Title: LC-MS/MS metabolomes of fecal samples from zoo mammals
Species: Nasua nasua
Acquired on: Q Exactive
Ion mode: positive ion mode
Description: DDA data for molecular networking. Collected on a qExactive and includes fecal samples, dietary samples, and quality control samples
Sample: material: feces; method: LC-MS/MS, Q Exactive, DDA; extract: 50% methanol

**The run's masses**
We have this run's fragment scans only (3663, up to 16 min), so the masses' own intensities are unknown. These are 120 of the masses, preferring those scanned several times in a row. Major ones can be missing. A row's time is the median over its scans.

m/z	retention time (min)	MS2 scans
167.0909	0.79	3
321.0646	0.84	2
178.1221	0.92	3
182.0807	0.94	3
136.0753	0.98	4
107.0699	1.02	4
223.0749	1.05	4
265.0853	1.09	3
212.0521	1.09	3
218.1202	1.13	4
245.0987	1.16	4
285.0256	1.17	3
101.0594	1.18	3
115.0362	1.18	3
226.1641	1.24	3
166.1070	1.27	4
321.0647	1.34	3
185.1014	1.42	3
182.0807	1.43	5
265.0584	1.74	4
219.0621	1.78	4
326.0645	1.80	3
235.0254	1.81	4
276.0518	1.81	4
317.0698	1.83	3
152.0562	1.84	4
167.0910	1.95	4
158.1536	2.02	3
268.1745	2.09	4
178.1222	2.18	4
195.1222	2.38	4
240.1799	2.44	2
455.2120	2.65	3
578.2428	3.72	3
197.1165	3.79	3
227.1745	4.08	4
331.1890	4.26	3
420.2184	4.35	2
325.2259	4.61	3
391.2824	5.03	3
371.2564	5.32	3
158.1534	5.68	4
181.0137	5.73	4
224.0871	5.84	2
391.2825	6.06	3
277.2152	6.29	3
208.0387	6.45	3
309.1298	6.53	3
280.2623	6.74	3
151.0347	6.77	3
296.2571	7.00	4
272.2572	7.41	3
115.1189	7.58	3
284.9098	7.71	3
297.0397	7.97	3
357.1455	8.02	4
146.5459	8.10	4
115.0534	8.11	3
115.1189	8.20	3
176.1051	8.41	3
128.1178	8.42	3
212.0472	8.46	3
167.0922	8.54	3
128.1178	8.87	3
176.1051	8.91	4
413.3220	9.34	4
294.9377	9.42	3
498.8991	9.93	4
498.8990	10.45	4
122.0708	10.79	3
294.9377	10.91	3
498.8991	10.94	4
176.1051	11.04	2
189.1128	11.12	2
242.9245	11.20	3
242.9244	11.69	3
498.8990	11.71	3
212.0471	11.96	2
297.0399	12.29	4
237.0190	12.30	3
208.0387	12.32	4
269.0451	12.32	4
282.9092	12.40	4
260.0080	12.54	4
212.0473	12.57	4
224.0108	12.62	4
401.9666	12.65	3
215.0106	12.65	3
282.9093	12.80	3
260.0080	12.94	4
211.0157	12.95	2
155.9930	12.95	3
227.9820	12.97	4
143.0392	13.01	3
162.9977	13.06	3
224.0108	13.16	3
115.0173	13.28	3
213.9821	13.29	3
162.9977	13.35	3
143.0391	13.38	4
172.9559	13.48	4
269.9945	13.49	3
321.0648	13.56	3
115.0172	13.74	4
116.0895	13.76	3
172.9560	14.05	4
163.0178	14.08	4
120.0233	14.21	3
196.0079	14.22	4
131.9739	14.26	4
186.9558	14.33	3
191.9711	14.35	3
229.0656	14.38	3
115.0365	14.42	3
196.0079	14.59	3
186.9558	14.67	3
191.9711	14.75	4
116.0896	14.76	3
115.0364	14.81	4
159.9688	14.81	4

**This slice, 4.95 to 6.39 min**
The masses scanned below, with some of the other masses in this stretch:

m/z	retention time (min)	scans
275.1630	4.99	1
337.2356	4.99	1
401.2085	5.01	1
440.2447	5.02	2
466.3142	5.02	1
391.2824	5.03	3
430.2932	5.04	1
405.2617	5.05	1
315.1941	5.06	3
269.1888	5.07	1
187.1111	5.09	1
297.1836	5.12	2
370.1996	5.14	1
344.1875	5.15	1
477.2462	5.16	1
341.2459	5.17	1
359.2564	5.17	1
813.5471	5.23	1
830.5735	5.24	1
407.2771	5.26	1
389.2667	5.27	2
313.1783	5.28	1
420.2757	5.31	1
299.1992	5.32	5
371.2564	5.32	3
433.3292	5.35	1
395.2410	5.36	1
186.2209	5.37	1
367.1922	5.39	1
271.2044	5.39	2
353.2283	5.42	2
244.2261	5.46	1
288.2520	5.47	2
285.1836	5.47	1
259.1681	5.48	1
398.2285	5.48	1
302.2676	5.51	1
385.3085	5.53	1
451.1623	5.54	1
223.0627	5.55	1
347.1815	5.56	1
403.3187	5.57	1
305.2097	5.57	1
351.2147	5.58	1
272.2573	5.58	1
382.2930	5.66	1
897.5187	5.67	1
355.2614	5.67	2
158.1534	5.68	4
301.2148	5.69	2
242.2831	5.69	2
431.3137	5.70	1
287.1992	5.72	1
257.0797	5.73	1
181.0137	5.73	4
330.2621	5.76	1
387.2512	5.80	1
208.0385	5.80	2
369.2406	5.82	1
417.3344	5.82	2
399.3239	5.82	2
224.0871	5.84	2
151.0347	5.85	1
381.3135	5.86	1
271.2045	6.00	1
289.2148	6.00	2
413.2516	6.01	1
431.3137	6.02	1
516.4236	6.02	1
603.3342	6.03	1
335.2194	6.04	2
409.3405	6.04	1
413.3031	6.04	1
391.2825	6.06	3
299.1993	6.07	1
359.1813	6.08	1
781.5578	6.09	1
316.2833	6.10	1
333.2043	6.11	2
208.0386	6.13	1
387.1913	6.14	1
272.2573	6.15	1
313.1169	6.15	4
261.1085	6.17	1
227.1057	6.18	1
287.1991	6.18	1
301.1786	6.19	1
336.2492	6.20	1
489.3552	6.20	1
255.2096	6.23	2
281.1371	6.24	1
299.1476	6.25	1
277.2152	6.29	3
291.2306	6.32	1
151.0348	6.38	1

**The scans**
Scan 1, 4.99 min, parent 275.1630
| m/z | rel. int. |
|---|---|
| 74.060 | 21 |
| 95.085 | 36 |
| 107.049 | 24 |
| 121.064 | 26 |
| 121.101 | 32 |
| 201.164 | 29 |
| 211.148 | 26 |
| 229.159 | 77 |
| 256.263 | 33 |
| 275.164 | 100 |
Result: The ion is C17H23O3+.
Candidates for C17H22O3 [M+H]+, with the chance of each:
- Podocarpic acid, CC1(C(=O)O)CCCC2(C)c3cc(O)ccc3CCC12, p=0.36
- 13-Hydroxy-8,11,13-podocarpatrien-18-oic acid, CC1(C(=O)O)CCCC2(C)c3ccc(O)cc3CCC12, p=0.06
- CC12CCC(=O)C=C1CCC1C2=CCCC1(C)C(=O)O, p=0.05
- something else, p=0.53
Assigned peaks:
- 95.085 C7H11+
- 107.049 C7H7O+
- 121.064 C8H9O+
- 121.101 C9H13+
- 201.164 C15H21+ (C2H2O3 lost)
- 211.148 C16H19+ (CH2O2 + H2O lost)
- 229.159 C16H21O+ (CH2O2 lost)
- 275.164 precursor

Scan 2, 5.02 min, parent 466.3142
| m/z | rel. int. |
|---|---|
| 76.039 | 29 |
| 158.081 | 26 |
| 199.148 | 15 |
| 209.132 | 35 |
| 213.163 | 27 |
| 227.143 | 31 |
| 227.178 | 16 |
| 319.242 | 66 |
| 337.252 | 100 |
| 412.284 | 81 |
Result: C26H43NO6, seen as [M+H]+. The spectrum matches glycocholic acid, CC(CCC(=O)NCC(=O)O)C1CCC2C3C(O)CC4CC(O)CCC4(C)C3CC(O)C12C (MSI level 2).
Assigned peaks:
- 76.039 C2H6NO2+
- 158.081 C7H12NO3+ (piece *C(C)CCC(=O)NCC(=O)O)
- 199.148 C15H19+
- 209.132 C16H17+
- 213.163 C16H21+
- 227.143 C16H19O+
- 319.242 C24H31+
- 337.252 C24H33O+
- 412.284 C26H38NO3+ (3 H2O lost)

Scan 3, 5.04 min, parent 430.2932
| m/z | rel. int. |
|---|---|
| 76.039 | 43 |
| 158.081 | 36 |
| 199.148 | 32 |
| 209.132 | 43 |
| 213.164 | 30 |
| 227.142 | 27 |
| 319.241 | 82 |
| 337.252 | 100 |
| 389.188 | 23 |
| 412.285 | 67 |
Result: Comes out with scan 2, and together they fit one molecule, C26H43NO6, as [M+H]+ there and [M+H-2H2O]+ here. The ion is then C26H40NO4+.
Assigned peaks:
- 76.039 C2H6NO2+
- 158.081 C7H12NO3+
- 199.148 C15H19+
- 209.132 C16H17+
- 213.164 C16H21+
- 227.142 C16H19O+
- 319.241 C24H31+
- 337.252 C24H33O+ (C2H7NO3 lost)
- 412.285 C26H38NO3+ (H2O lost)

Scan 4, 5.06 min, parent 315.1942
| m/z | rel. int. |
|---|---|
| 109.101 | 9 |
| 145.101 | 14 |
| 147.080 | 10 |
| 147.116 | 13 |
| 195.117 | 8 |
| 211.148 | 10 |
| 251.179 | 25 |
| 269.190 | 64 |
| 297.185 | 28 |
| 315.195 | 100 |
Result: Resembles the [M+H-H2O]+ spectrum of 7-hydroxy-1,4a-dimethyl-9-oxo-7-propan-2-yl-2,3,4,4b,5,6,10,10a-octahydrophenanthrene-1-carboxylic acid (CC(C)C1(O)C=C2C(=O)CC3C(C)(C(=O)O)CCCC3(C)C2CC1, m/z 317.2111); the precursor differs by -H2. That gives C20H27O3+. The scaffold is a hypothesis.
Assigned peaks:
- 109.101 C8H13+
- 145.101 C11H13+
- 147.080 C10H11O+
- 147.116 C11H15+
- 195.117 C15H15+
- 211.148 C16H19+
- 251.179 C19H23+ (CH2O2 + H2O lost)
- 269.190 C19H25O+ (CH2O2 lost)
- 297.185 C20H25O2+ (H2O lost)
- 315.195 precursor

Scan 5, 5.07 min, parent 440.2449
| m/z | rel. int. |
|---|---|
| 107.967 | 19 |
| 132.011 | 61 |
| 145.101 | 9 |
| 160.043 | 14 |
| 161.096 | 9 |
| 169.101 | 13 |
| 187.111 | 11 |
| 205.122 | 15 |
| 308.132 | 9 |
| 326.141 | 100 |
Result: Tentative composition C23H38NO5S+.
Assigned peaks:
- 132.011 C4H6NO2S+
- 145.101 C11H13+
- 160.043 C6H10NO2S+
- 161.096 C11H13O+
- 169.101 C13H13+
- 187.111 C13H15O+
- 205.122 C13H17O2+
- 308.132 C16H22NO3S+
- 326.141 C16H24NO4S+

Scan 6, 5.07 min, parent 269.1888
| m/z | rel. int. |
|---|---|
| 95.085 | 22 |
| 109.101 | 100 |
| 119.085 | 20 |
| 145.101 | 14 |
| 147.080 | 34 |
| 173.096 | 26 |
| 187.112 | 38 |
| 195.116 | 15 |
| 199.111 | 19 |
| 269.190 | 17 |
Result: The ion is C19H25O+.
Assigned peaks:
- 95.085 C7H11+
- 109.101 C8H13+
- 119.085 C9H11+
- 145.101 C11H13+
- 147.080 C10H11O+
- 173.096 C12H13O+ (C7H12 lost)
- 187.112 C13H15O+ (C6H10 lost)
- 195.116 C15H15+ (C4H10O lost)
- 199.111 C14H15O+ (C5H10 lost)
- 269.190 precursor

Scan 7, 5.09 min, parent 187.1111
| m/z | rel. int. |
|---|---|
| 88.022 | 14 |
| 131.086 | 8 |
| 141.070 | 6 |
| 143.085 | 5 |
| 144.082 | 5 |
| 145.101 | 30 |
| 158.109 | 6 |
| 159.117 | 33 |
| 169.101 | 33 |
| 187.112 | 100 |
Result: The ion is C13H15O+.
Assigned peaks:
- 131.086 C10H11+ (C3H4O lost)
- 141.070 C11H9+ (C2H6O lost)
- 143.085 C11H11+ (C2H4O lost)
- 145.101 C11H13+ (C2H2O lost)
- 158.109 C12H14+•
- 159.117 C12H15+ (CO lost)
- 169.101 C13H13+ (H2O lost)
- 187.112 precursor

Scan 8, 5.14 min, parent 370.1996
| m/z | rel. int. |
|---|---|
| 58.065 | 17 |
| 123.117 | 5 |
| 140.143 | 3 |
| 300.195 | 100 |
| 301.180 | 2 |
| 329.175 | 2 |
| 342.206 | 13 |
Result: Tentative composition C22H28NO4+.
Assigned peaks:
- 58.065 C3H8N+
- 123.117 C9H15+
- 300.195 C19H26NO2+ (C3H2O2 lost)
- 342.206 C21H28NO3+ (CO lost)

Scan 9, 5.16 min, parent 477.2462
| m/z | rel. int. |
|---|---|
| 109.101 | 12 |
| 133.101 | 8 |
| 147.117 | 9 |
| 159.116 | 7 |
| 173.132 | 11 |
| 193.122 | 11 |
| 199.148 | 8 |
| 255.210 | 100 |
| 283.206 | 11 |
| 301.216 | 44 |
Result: The ion is C26H37O8+.
Assigned peaks:
- 109.101 C8H13+
- 133.101 C10H13+
- 147.117 C11H15+
- 159.116 C12H15+
- 173.132 C13H17+
- 193.122 C12H17O2+
- 199.148 C15H19+
- 255.210 C19H27+
- 283.206 C20H27O+
- 301.216 C20H29O2+

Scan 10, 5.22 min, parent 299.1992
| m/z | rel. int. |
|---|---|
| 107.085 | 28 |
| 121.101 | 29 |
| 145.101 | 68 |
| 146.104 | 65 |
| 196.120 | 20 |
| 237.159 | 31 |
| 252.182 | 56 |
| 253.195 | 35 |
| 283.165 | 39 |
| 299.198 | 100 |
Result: Precursor loses CH2O2 to 253.195. Low-mass fragments fit 145.101 C11H13+, 121.101 C9H13+, 107.085 C8H11+.

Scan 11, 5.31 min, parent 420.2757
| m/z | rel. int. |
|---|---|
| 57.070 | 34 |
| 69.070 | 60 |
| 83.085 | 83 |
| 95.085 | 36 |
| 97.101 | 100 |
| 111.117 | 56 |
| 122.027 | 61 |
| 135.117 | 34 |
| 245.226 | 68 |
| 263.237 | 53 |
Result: Likely formula C21H41NO5S ([M+H]+, ion C21H42NO5S+).
Assigned peaks:
- 57.070 C4H9+
- 69.070 C5H9+
- 83.085 C6H11+
- 95.085 C7H11+
- 97.101 C7H13+
- 111.117 C8H15+
- 122.027 C3H8NO2S+
- 135.117 C10H15+
- 245.226 C18H29+
- 263.237 C18H31O+

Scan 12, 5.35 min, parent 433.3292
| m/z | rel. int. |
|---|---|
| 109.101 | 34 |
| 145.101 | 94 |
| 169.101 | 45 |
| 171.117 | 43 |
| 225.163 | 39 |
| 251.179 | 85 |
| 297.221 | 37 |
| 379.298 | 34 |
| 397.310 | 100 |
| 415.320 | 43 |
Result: Level 3: related to the [M+H-H2O]+ ion of a known compound, CC(CO)C(O)CCC(C)C1CCC2C3C(O)CC4CC(O)CCC4(C)C3CC(O)C12C, with -H2 (-2.0157 Da). Ion formula C27H45O4+. The link is tentative.
Assigned peaks:
- 109.101 C8H13+
- 145.101 C11H13+
- 169.101 C13H13+
- 171.117 C13H15+
- 225.163 C17H21+
- 379.298 C27H39O+ (3 H2O lost)
- 397.310 C27H41O2+ (2 H2O lost)

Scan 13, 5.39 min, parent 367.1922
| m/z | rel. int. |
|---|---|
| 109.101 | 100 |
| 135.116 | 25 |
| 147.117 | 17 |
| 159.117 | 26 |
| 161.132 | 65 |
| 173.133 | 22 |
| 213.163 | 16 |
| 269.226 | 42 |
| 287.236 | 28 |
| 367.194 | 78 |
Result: Tentative composition C20H31O4S+. Class: Prenol lipids.
Assigned peaks:
- 109.101 C8H13+
- 135.116 C10H15+
- 147.117 C11H15+
- 159.117 C12H15+
- 161.132 C12H17+
- 173.133 C13H17+
- 213.163 C16H21+
- 269.226 C20H29+ (H2O4S lost)
- 367.194 precursor

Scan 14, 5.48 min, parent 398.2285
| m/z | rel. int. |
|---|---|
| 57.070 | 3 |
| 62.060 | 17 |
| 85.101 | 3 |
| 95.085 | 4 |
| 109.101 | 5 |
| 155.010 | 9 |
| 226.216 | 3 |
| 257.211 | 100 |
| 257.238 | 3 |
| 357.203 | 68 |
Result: The ion is C17H37NO7P+. Class: Glycerophospholipids.
Assigned peaks:
- 62.060 C2H8NO+
- 109.101 C8H13+
- 155.010 C3H8O5P+
- 257.211 C15H29O3+
- 357.203 C15H34O7P+ (C2H3N lost)

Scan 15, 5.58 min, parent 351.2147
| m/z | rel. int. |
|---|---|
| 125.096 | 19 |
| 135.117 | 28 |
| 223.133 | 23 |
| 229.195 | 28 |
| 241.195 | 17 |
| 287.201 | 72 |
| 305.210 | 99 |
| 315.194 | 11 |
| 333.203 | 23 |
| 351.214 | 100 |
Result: Level 3: related to the [M+H]+ ion of Steviol, C=C1CC23CCC4C(C)(C(=O)O)CCCC4(C)C2CCC1(O)C3, with +O2 (+31.9898 Da). Likely C20H30O5, observed as [M+H]+. The formula is firmer than the structure.
Assigned peaks:
- 125.096 C8H13O+
- 135.117 C10H15+
- 223.133 C13H19O3+
- 229.195 C17H25+
- 241.195 C18H25+
- 287.201 C19H27O2+ (CH2O2 + H2O lost)
- 305.210 C19H29O3+ (CH2O2 lost)
- 351.214 precursor

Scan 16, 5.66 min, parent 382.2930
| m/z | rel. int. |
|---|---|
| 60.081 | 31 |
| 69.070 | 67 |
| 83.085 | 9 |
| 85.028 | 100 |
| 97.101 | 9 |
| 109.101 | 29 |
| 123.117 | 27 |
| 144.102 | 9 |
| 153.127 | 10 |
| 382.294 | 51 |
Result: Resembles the [M+H]+ spectrum of CAR 18:2 (m/z 424.3421); the precursor differs by -C3H6. Formula C22H39NO4, [M+H]+. Likely change: C3H6 fewer (shorter chain). Treat the relationship as a lead only.
Assigned peaks:
- 60.081 C3H10N+
- 69.070 C5H9+
- 83.085 C6H11+
- 85.028 C4H5O2+
- 97.101 C7H13+
- 109.101 C8H13+
- 123.117 C9H15+
- 144.102 C7H14NO2+
- 382.294 precursor

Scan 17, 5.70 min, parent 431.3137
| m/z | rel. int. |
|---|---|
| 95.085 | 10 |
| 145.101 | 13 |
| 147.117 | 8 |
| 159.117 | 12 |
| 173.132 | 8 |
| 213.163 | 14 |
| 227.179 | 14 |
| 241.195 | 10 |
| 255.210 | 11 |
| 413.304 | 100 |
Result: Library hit: CC(CCCC(CO)C(=O)O)C1CCC2C3C(O)CC4CC(O)CCC4(C)C3CC(O)C12C; C27H46O6; [M+H-2H2O]+. Regioisomers cannot be ruled out by MS2.
Assigned peaks:
- 95.085 C7H11+
- 145.101 C11H13+
- 147.117 C11H15+
- 159.117 C12H15+
- 173.132 C13H17+
- 213.163 C16H21+
- 227.179 C17H23+
- 241.195 C18H25+
- 255.210 C19H27+
- 413.304 C27H41O3+ (H2O lost)

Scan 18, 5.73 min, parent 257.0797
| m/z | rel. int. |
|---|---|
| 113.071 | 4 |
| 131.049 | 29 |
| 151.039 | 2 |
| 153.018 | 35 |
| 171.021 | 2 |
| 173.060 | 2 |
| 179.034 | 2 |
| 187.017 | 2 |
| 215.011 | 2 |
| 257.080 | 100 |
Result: [M+H]+ of Pinocembrin (C15H12O4); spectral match. O=C1CC(c2ccccc2)Oc2cc(O)cc(O)c21 Regioisomers cannot be ruled out by MS2.
Assigned peaks:
- 131.049 C9H7O+
- 151.039 C8H7O3+
- 153.018 C7H5O4+
- 173.060 C11H9O2+ (C4H4O2 lost)
- 179.034 C9H7O4+ (piece *C1CC(=O)c2c(O)cc(O)cc2O1)
- 257.080 precursor

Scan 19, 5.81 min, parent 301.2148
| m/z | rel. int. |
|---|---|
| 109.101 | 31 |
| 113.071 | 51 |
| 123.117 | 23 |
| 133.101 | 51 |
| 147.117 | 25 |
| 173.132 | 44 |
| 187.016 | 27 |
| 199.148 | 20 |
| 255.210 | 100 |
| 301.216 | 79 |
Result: The ion is C20H29O2+.
Assigned peaks:
- 109.101 C8H13+
- 123.117 C9H15+
- 133.101 C10H13+
- 147.117 C11H15+
- 173.132 C13H17+
- 199.148 C15H19+
- 255.210 C19H27+ (CH2O2 lost)
- 301.216 precursor

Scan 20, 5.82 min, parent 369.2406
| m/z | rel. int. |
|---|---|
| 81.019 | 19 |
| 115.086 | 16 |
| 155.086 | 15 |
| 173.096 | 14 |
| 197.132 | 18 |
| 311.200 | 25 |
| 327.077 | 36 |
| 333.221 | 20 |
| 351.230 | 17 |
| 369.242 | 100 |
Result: Tentative composition C24H33O3+.

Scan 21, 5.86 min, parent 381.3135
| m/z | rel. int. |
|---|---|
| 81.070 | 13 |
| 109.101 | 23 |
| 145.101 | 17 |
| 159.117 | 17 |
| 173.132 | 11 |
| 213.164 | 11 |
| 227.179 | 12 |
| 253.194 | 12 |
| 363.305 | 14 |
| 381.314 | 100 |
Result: Level 3: related to the [M+H-H2O]+ ion of 22R-hydroxycholesterol (LMST01010086), CC(C)CCC(O)C(C)C1CCC2C3CC=C4CC(O)CCC4(C)C3CCC12C, with -H4 (-4.0313 Da). That gives C27H41O+. Treat the relationship as a lead only.
Assigned peaks:
- 81.070 C6H9+
- 109.101 C8H13+
- 145.101 C11H13+
- 159.117 C12H15+
- 173.132 C13H17+
- 213.164 C16H21+
- 227.179 C17H23+
- 253.194 C19H25+
- 363.305 C27H39+ (H2O lost)
- 381.314 precursor

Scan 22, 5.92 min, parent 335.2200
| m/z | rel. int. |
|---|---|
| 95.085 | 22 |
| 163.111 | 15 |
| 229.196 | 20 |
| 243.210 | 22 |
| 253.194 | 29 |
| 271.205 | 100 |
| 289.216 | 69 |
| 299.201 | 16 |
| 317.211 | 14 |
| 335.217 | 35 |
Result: Likely formula C20H30O4 ([M+H]+, ion C20H31O4+).
Candidates for C20H30O4 [M+H]+, with the chance of each:
- C=CC1(C)CC(O)C2(CCC3C(C)(C(=O)O)CCCC3(C)C2=O)C1, p=0.10
- 8alpha-8-Hydroxy-12-oxo-13-abieten-18-oic acid, CC(C)C1=CC2(O)CCC3C(C)(C(=O)O)CCCC3(C)C2CC1=O, p=0.05
- CC1C(=O)C23CCC4C(C)(C(=O)O)CCCC4(C)C2(O)CCC1C3, p=0.04
- something else, p=0.81
Assigned peaks:
- 95.085 C7H11+
- 163.111 C11H15O+
- 229.196 C17H25+
- 243.210 C18H27+ (C2H4O4 lost)
- 253.194 C19H25+
- 271.205 C19H27O+ (CH2O2 + H2O lost)
- 289.216 C19H29O2+ (CH2O2 lost)
- 299.201 C20H27O2+ (2 H2O lost)
- 317.211 C20H29O3+ (H2O lost)

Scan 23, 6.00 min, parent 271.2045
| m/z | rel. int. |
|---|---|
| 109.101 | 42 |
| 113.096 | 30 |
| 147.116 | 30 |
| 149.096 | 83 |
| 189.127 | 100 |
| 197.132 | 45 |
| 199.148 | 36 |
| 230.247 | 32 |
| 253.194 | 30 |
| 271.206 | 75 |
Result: The ion is C19H27O+.
Assigned peaks:
- 109.101 C8H13+
- 113.096 C7H13O+
- 147.116 C11H15+
- 149.096 C10H13O+
- 189.127 C13H17O+ (C6H10 lost)
- 197.132 C15H17+ (C4H10O lost)
- 199.148 C15H19+ (C4H8O lost)
- 253.194 C19H25+ (H2O lost)
- 271.206 precursor

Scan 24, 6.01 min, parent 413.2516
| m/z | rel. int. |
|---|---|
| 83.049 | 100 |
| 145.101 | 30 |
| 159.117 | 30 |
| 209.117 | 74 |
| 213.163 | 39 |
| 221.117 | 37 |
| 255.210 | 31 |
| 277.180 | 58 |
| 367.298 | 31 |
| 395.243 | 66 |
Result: The ion is C22H37O7+.
Assigned peaks:
- 83.049 C5H7O+
- 145.101 C11H13+
- 159.117 C12H15+
- 209.117 C12H17O3+
- 213.163 C16H21+
- 221.117 C13H17O3+
- 255.210 C19H27+
- 277.180 C17H25O3+
- 395.243 C22H35O6+ (H2O lost)

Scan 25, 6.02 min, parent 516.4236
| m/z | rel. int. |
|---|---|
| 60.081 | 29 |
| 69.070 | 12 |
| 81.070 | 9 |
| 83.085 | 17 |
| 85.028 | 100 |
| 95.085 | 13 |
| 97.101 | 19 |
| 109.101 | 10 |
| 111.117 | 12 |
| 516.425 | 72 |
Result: Fragments are those of a acylcarnitine. Mass fits CAR 22:0;O2, C29H57NO6, as [M+H]+. Only the carbons, unsaturation and extra oxygens of the chain are known.
Assigned peaks:
- 60.081 C3H10N+
- 69.070 C5H9+
- 81.070 C6H9+
- 83.085 C6H11+
- 85.028 C4H5O2+
- 95.085 C7H11+
- 97.101 C7H13+
- 109.101 C8H13+
- 111.117 C8H15+
- 516.425 precursor

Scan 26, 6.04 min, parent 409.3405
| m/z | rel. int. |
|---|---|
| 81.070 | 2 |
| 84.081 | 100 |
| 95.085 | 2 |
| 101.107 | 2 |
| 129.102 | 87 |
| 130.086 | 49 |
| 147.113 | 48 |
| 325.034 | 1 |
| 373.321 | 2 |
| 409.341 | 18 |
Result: Lipid FA 18:2 amide of lysine (C24H44N2O3, [M+H]+), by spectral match. Compound class: N-acyl amide.
Assigned peaks:
- 81.070 C6H9+
- 84.081 C5H10N+
- 95.085 C7H11+
- 101.107 C5H13N2+
- 129.102 C6H13N2O+
- 130.086 C6H12NO2+
- 147.113 C6H15N2O2+
- 373.321 C24H41N2O+ (2 H2O lost)
- 409.341 precursor

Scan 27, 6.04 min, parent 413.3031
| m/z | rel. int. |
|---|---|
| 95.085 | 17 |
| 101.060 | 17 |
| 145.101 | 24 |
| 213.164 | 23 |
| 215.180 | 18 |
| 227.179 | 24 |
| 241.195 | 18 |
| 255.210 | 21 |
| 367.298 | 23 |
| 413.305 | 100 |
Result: The ion is C27H41O3+. Class: Steroids and steroid derivatives.
Assigned peaks:
- 95.085 C7H11+
- 101.060 C5H9O2+
- 145.101 C11H13+
- 213.164 C16H21+
- 215.180 C16H23+
- 227.179 C17H23+
- 241.195 C18H25+
- 255.210 C19H27+
- 367.298 C26H39O+ (CH2O2 lost)
- 413.305 precursor

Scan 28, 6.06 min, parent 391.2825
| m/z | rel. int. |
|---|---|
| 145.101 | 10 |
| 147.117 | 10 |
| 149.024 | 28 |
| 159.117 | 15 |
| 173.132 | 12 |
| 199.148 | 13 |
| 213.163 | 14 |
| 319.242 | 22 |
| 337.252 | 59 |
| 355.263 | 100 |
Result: Likely formula C24H38O4 ([M+H]+, ion C24H39O4+). Class: Steroids and steroid derivatives.
Candidates for C24H38O4 [M+H]+, with the chance of each:
- CC(CCC(=O)O)C1CCC2C3CC(=O)C4CC(O)CCC4(C)C3CCC12C, p=0.09
- 3beta,7beta-Dihydroxychol-5-en-24-oic Acid, CC(CCC(=O)O)C1CCC2C3C(O)C=C4CC(O)CCC4(C)C3CCC12C, p=0.05
- something else, p=0.86
Assigned peaks:
- 145.101 C11H13+
- 147.117 C11H15+
- 149.024 C8H5O3+
- 159.117 C12H15+
- 173.132 C13H17+
- 199.148 C15H19+
- 213.163 C16H21+
- 319.242 C24H31+
- 337.252 C24H33O+ (3 H2O lost)
- 355.263 C24H35O2+ (2 H2O lost)

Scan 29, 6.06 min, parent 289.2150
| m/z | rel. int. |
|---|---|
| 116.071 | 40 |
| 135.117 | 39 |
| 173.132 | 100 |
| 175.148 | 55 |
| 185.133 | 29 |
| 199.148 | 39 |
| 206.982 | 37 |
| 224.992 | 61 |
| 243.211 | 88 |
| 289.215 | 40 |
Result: The ion is C19H29O2+.
Assigned peaks:
- 135.117 C10H15+
- 173.132 C13H17+
- 175.148 C13H19+
- 185.133 C14H17+
- 199.148 C15H19+ (C4H10O2 lost)
- 243.211 C18H27+ (CH2O2 lost)
- 289.215 precursor

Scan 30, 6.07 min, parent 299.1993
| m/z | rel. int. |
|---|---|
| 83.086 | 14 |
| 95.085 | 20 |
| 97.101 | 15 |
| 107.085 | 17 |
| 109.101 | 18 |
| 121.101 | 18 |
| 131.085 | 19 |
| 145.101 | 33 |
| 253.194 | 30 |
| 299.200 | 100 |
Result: The ion is C20H27O2+.
Assigned peaks:
- 83.086 C6H11+
- 95.085 C7H11+
- 97.101 C7H13+
- 107.085 C8H11+
- 109.101 C8H13+
- 121.101 C9H13+
- 131.085 C10H11+
- 145.101 C11H13+
- 253.194 C19H25+ (CH2O2 lost)
- 299.200 precursor

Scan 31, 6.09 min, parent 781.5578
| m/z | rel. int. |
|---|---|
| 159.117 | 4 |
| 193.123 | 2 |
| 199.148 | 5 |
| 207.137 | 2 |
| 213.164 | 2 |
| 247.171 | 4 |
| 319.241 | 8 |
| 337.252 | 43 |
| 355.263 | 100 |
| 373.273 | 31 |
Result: The ion is C48H77O8+.
Assigned peaks:
- 159.117 C12H15+
- 199.148 C15H19+
- 319.241 C24H31+
- 337.252 C24H33O+
- 355.263 C24H35O2+
- 373.273 C24H37O3+

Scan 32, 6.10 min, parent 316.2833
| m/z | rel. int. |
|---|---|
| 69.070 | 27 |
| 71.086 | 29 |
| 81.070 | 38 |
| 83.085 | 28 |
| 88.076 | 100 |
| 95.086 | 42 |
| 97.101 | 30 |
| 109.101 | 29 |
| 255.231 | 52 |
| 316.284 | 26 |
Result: The ion is C18H38NO3+. Class: Fatty Acyls.
Assigned peaks:
- 69.070 C5H9+
- 71.086 C5H11+
- 81.070 C6H9+
- 83.085 C6H11+
- 95.086 C7H11+
- 97.101 C7H13+
- 109.101 C8H13+
- 255.231 C16H31O2+ (C2H7NO lost)
- 316.284 precursor

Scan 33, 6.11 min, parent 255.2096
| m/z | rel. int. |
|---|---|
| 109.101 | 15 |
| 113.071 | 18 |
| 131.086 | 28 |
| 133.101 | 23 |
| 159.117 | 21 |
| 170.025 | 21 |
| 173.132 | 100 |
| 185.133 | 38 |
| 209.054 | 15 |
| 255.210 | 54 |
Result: The ion is C19H27+.
Candidates, with the chance of each:
- 18-Norabieta-8,11,13-trien-4-ol, CC(C)c1ccc2c(c1)CCC1C(C)(O)CCCC21C as [M+H-H2O]+, p=0.32
- C=C1CCCC2(C)c3ccc(C(C)C)cc3CCC12 as [M+H]+, p=0.17
- CC1=CCC2(C)c3ccc(C(C)C)cc3CCC2C1 as [M+H]+, p=0.04
- something else, p=0.47
Assigned peaks:
- 109.101 C8H13+
- 131.086 C10H11+
- 133.101 C10H13+
- 159.117 C12H15+ (C7H12 lost)
- 173.132 C13H17+ (C6H10 lost)
- 185.133 C14H17+ (C5H10 lost)
- 255.210 precursor

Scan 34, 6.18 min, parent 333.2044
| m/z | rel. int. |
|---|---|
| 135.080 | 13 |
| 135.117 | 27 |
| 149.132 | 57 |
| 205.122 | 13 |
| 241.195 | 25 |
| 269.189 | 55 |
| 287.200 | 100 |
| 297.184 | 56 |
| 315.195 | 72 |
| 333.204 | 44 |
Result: Level 3: related to the [M+H]+ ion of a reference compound, C=CC1(C)CC(O)C2(CCC3C(C)(C(=O)O)CCCC3(C)C2=O)C1, with -H2 (-2.0157 Da). Ion C20H29O4+, neutral C20H28O4. Likely change: two fewer hydrogens (one more ring or double bond). The formula is firmer than the structure.
Assigned peaks:
- 135.117 C10H15+
- 149.132 C11H17+
- 205.122 C13H17O2+
- 241.195 C18H25+ (C2H4O4 lost)
- 269.189 C19H25O+ (CH2O2 + H2O lost)
- 287.200 C19H27O2+ (CH2O2 lost)
- 297.184 C20H25O2+ (2 H2O lost)
- 315.195 C20H27O3+ (H2O lost)
- 333.204 precursor

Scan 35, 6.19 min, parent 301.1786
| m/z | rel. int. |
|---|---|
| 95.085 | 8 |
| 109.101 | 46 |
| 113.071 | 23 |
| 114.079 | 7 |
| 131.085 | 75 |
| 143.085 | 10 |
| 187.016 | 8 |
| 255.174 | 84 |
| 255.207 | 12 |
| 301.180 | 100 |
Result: Likely formula C19H24O3 ([M+H]+, ion C19H25O3+). Class: Prenol lipids.
Candidates for C19H24O3 [M+H]+, with the chance of each:
- Angustanoic acid G, CC(=O)c1ccc2c(c1)CCC1C(C)(C(=O)O)CCCC21C, p=0.49
- something else, p=0.51
Assigned peaks:
- 95.085 C7H11+
- 109.101 C8H13+
- 131.085 C10H11+
- 143.085 C11H11+
- 255.174 C18H23O+ (CH2O2 lost)
- 301.180 precursor

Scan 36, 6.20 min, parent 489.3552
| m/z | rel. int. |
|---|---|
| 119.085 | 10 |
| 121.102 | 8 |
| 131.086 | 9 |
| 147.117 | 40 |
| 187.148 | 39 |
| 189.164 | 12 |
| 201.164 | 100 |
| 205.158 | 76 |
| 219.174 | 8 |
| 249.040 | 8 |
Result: The ion is C30H49O5+. Class: Prenol lipids.
Assigned peaks:
- 119.085 C9H11+
- 121.102 C9H13+
- 131.086 C10H11+
- 147.117 C11H15+
- 187.148 C14H19+
- 189.164 C14H21+
- 201.164 C15H21+
- 205.158 C14H21O+
- 219.174 C15H23O+

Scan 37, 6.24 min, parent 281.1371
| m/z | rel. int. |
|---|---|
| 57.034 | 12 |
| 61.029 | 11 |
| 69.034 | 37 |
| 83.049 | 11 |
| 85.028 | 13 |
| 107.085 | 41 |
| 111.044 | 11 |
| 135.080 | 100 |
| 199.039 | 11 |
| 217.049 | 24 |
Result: The ion is C15H21O5+.
Assigned peaks:
- 57.034 C3H5O+
- 61.029 C2H5O2+
- 69.034 C4H5O+
- 83.049 C5H7O+
- 85.028 C4H5O2+
- 107.085 C8H11+
- 111.044 C6H7O2+
- 135.080 C9H11O+

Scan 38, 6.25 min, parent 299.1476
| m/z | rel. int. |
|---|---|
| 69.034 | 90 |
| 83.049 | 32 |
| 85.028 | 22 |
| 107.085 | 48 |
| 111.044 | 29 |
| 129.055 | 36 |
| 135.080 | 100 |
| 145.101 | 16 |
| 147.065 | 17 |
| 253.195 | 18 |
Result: Likely formula C15H22O6 ([M+H]+, ion C15H23O6+).
Candidates for C15H22O6 [M+H]+, with the chance of each:
- Cc1ccc(C2OCC(O)C(C(O)C(O)CO)O2)cc1C, p=0.14
- Cc1ccc(C2OC(CO)C(O)C(C(O)CO)O2)cc1C, p=0.11
- Cc1ccc(C2OCC(O)C(C(O)C(O)CO)O2)c(C)c1, p=0.05
- something else, p=0.70
Assigned peaks:
- 69.034 C4H5O+
- 83.049 C5H7O+
- 85.028 C4H5O2+
- 107.085 C8H11+
- 111.044 C6H7O2+
- 129.055 C6H9O3+
- 135.080 C9H11O+
- 145.101 C11H13+
- 147.065 C6H11O4+

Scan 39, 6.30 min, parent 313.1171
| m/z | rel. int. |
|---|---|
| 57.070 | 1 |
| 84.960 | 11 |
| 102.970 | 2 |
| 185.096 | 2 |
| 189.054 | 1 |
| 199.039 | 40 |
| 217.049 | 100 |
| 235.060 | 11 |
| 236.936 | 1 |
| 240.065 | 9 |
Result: Formula only (level 4): C17H16N2O4, [M+H]+.
Assigned peaks:
- 199.039 C12H7O3+
- 217.049 C12H9O4+ (C5H8N2 lost)
- 240.065 C14H10NO3+ (C3H7NO lost)

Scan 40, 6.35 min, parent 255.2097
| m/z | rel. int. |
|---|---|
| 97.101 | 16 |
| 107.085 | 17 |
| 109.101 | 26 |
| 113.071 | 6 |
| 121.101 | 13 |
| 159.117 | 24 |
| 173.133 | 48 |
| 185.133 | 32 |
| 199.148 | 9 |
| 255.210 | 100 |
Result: The ion is C19H27+.
Assigned peaks:
- 97.101 C7H13+
- 107.085 C8H11+
- 109.101 C8H13+
- 121.101 C9H13+
- 159.117 C12H15+ (C7H12 lost)
- 173.133 C13H17+ (C6H10 lost)
- 185.133 C14H17+ (C5H10 lost)
- 199.148 C15H19+ (C4H8 lost)
- 255.210 precursor

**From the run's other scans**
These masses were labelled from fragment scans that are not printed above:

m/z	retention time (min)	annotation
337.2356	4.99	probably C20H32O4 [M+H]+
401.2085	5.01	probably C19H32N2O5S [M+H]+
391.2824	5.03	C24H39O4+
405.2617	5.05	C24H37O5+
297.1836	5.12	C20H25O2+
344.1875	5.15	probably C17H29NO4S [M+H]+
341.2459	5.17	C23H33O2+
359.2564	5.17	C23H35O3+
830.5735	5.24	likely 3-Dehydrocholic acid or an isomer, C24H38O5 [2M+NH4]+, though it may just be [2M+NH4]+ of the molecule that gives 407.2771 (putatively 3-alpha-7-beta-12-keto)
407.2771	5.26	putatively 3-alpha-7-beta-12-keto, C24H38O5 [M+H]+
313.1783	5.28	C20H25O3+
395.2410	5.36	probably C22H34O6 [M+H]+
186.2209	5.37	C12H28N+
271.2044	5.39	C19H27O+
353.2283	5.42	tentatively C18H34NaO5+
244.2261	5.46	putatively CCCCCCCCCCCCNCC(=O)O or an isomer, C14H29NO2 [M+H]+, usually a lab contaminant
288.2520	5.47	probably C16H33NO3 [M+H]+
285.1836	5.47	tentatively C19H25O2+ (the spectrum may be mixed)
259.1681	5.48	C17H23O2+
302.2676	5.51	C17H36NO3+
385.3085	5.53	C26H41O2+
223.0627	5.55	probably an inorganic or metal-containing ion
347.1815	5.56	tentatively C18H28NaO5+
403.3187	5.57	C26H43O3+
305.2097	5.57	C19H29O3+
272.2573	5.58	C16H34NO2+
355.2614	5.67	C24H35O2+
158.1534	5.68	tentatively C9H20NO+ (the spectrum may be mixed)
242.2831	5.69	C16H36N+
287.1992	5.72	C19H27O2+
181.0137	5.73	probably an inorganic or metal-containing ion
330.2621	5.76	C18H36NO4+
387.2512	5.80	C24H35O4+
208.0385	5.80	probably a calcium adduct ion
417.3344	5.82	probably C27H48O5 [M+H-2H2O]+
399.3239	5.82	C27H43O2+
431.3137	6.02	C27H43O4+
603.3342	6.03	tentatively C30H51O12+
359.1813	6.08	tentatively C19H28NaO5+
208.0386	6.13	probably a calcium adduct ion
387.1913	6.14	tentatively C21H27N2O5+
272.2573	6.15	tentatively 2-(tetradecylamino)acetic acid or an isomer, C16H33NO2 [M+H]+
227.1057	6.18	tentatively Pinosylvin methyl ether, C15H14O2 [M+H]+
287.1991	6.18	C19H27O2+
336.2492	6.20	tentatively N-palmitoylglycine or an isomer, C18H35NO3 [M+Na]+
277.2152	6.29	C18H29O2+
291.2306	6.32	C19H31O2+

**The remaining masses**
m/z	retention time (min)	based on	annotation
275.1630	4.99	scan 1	C17H23O3+
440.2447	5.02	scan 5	tentatively C23H38NO5S+
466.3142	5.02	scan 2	putatively glycocholic acid, C26H43NO6 [M+H]+
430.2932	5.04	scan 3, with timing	probably [M+H-2H2O]+ of the molecule that gives 466.3142 (putatively glycocholic acid)
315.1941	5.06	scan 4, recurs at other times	C20H27O3+ (perhaps background, or a peak's tail)
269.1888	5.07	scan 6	C19H25O+
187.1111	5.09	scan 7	C13H15O+
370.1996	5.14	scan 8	tentatively C22H28NO4+
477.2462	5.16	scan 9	C26H37O8+
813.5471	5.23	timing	probably [2M+H]+ of the molecule that gives 407.2771 (putatively 3-alpha-7-beta-12-keto)
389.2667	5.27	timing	probably [M+H-H2O]+ of the molecule that gives 407.2771 (putatively 3-alpha-7-beta-12-keto)
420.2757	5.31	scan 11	probably C21H41NO5S [M+H]+
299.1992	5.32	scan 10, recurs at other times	not assigned (perhaps background, or a peak's tail)
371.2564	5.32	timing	probably [M+H-2H2O]+ of the molecule that gives 407.2771 (putatively 3-alpha-7-beta-12-keto)
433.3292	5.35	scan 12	C27H45O4+
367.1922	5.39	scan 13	tentatively C20H31O4S+
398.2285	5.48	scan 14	C17H37NO7P+
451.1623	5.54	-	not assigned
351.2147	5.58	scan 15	probably C20H30O5 [M+H]+
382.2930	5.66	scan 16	probably C22H39NO4 [M+H]+
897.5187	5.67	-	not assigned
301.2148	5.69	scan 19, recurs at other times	C20H29O2+ (perhaps background, or a peak's tail)
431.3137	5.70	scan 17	putatively CC(CCCC(CO)C(=O)O)C1CCC2C3C(O)CC4CC(O)CCC4(C)C3CC(O)C12C, C27H46O6 [M+H-2H2O]+
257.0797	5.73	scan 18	putatively Pinocembrin, C15H12O4 [M+H]+
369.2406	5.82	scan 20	tentatively C24H33O3+
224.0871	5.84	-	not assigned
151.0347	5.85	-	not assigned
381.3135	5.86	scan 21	C27H41O+
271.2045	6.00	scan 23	C19H27O+
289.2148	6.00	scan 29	C19H29O2+
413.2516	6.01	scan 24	C22H37O7+
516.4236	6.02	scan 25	CAR 22:0;O2, C29H57NO6 [M+H]+
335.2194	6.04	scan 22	probably C20H30O4 [M+H]+
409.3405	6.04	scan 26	putatively FA 18:2 amide of lysine, C24H44N2O3 [M+H]+
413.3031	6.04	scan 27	C27H41O3+
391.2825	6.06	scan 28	probably C24H38O4 [M+H]+
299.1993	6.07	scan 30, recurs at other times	C20H27O2+ (perhaps background, or a peak's tail)
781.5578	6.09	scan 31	C48H77O8+
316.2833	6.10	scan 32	C18H38NO3+
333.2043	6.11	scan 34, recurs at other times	probably C20H28O4 [M+H]+ (perhaps background, or a peak's tail)
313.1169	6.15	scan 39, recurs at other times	probably C17H16N2O4 [M+H]+ (perhaps background, or a peak's tail)
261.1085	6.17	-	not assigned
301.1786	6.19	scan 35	probably C19H24O3 [M+H]+
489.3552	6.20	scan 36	C30H49O5+
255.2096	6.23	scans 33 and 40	C19H27+
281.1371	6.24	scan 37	C15H21O5+
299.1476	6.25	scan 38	probably C15H22O6 [M+H]+
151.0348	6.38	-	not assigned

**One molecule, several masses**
- At 5.02 min, 2 masses probably come from one molecule, putatively glycocholic acid (C26H43NO6): 466.3142 [M+H]+ and 430.2932 [M+H-2H2O]+.
- At 5.26 min, 4 masses probably come from one molecule, putatively 3-alpha-7-beta-12-keto (C24H38O5): 407.2771 [M+H]+, 389.2667 [M+H-H2O]+, 371.2564 [M+H-2H2O]+ and 813.5471 [2M+H]+.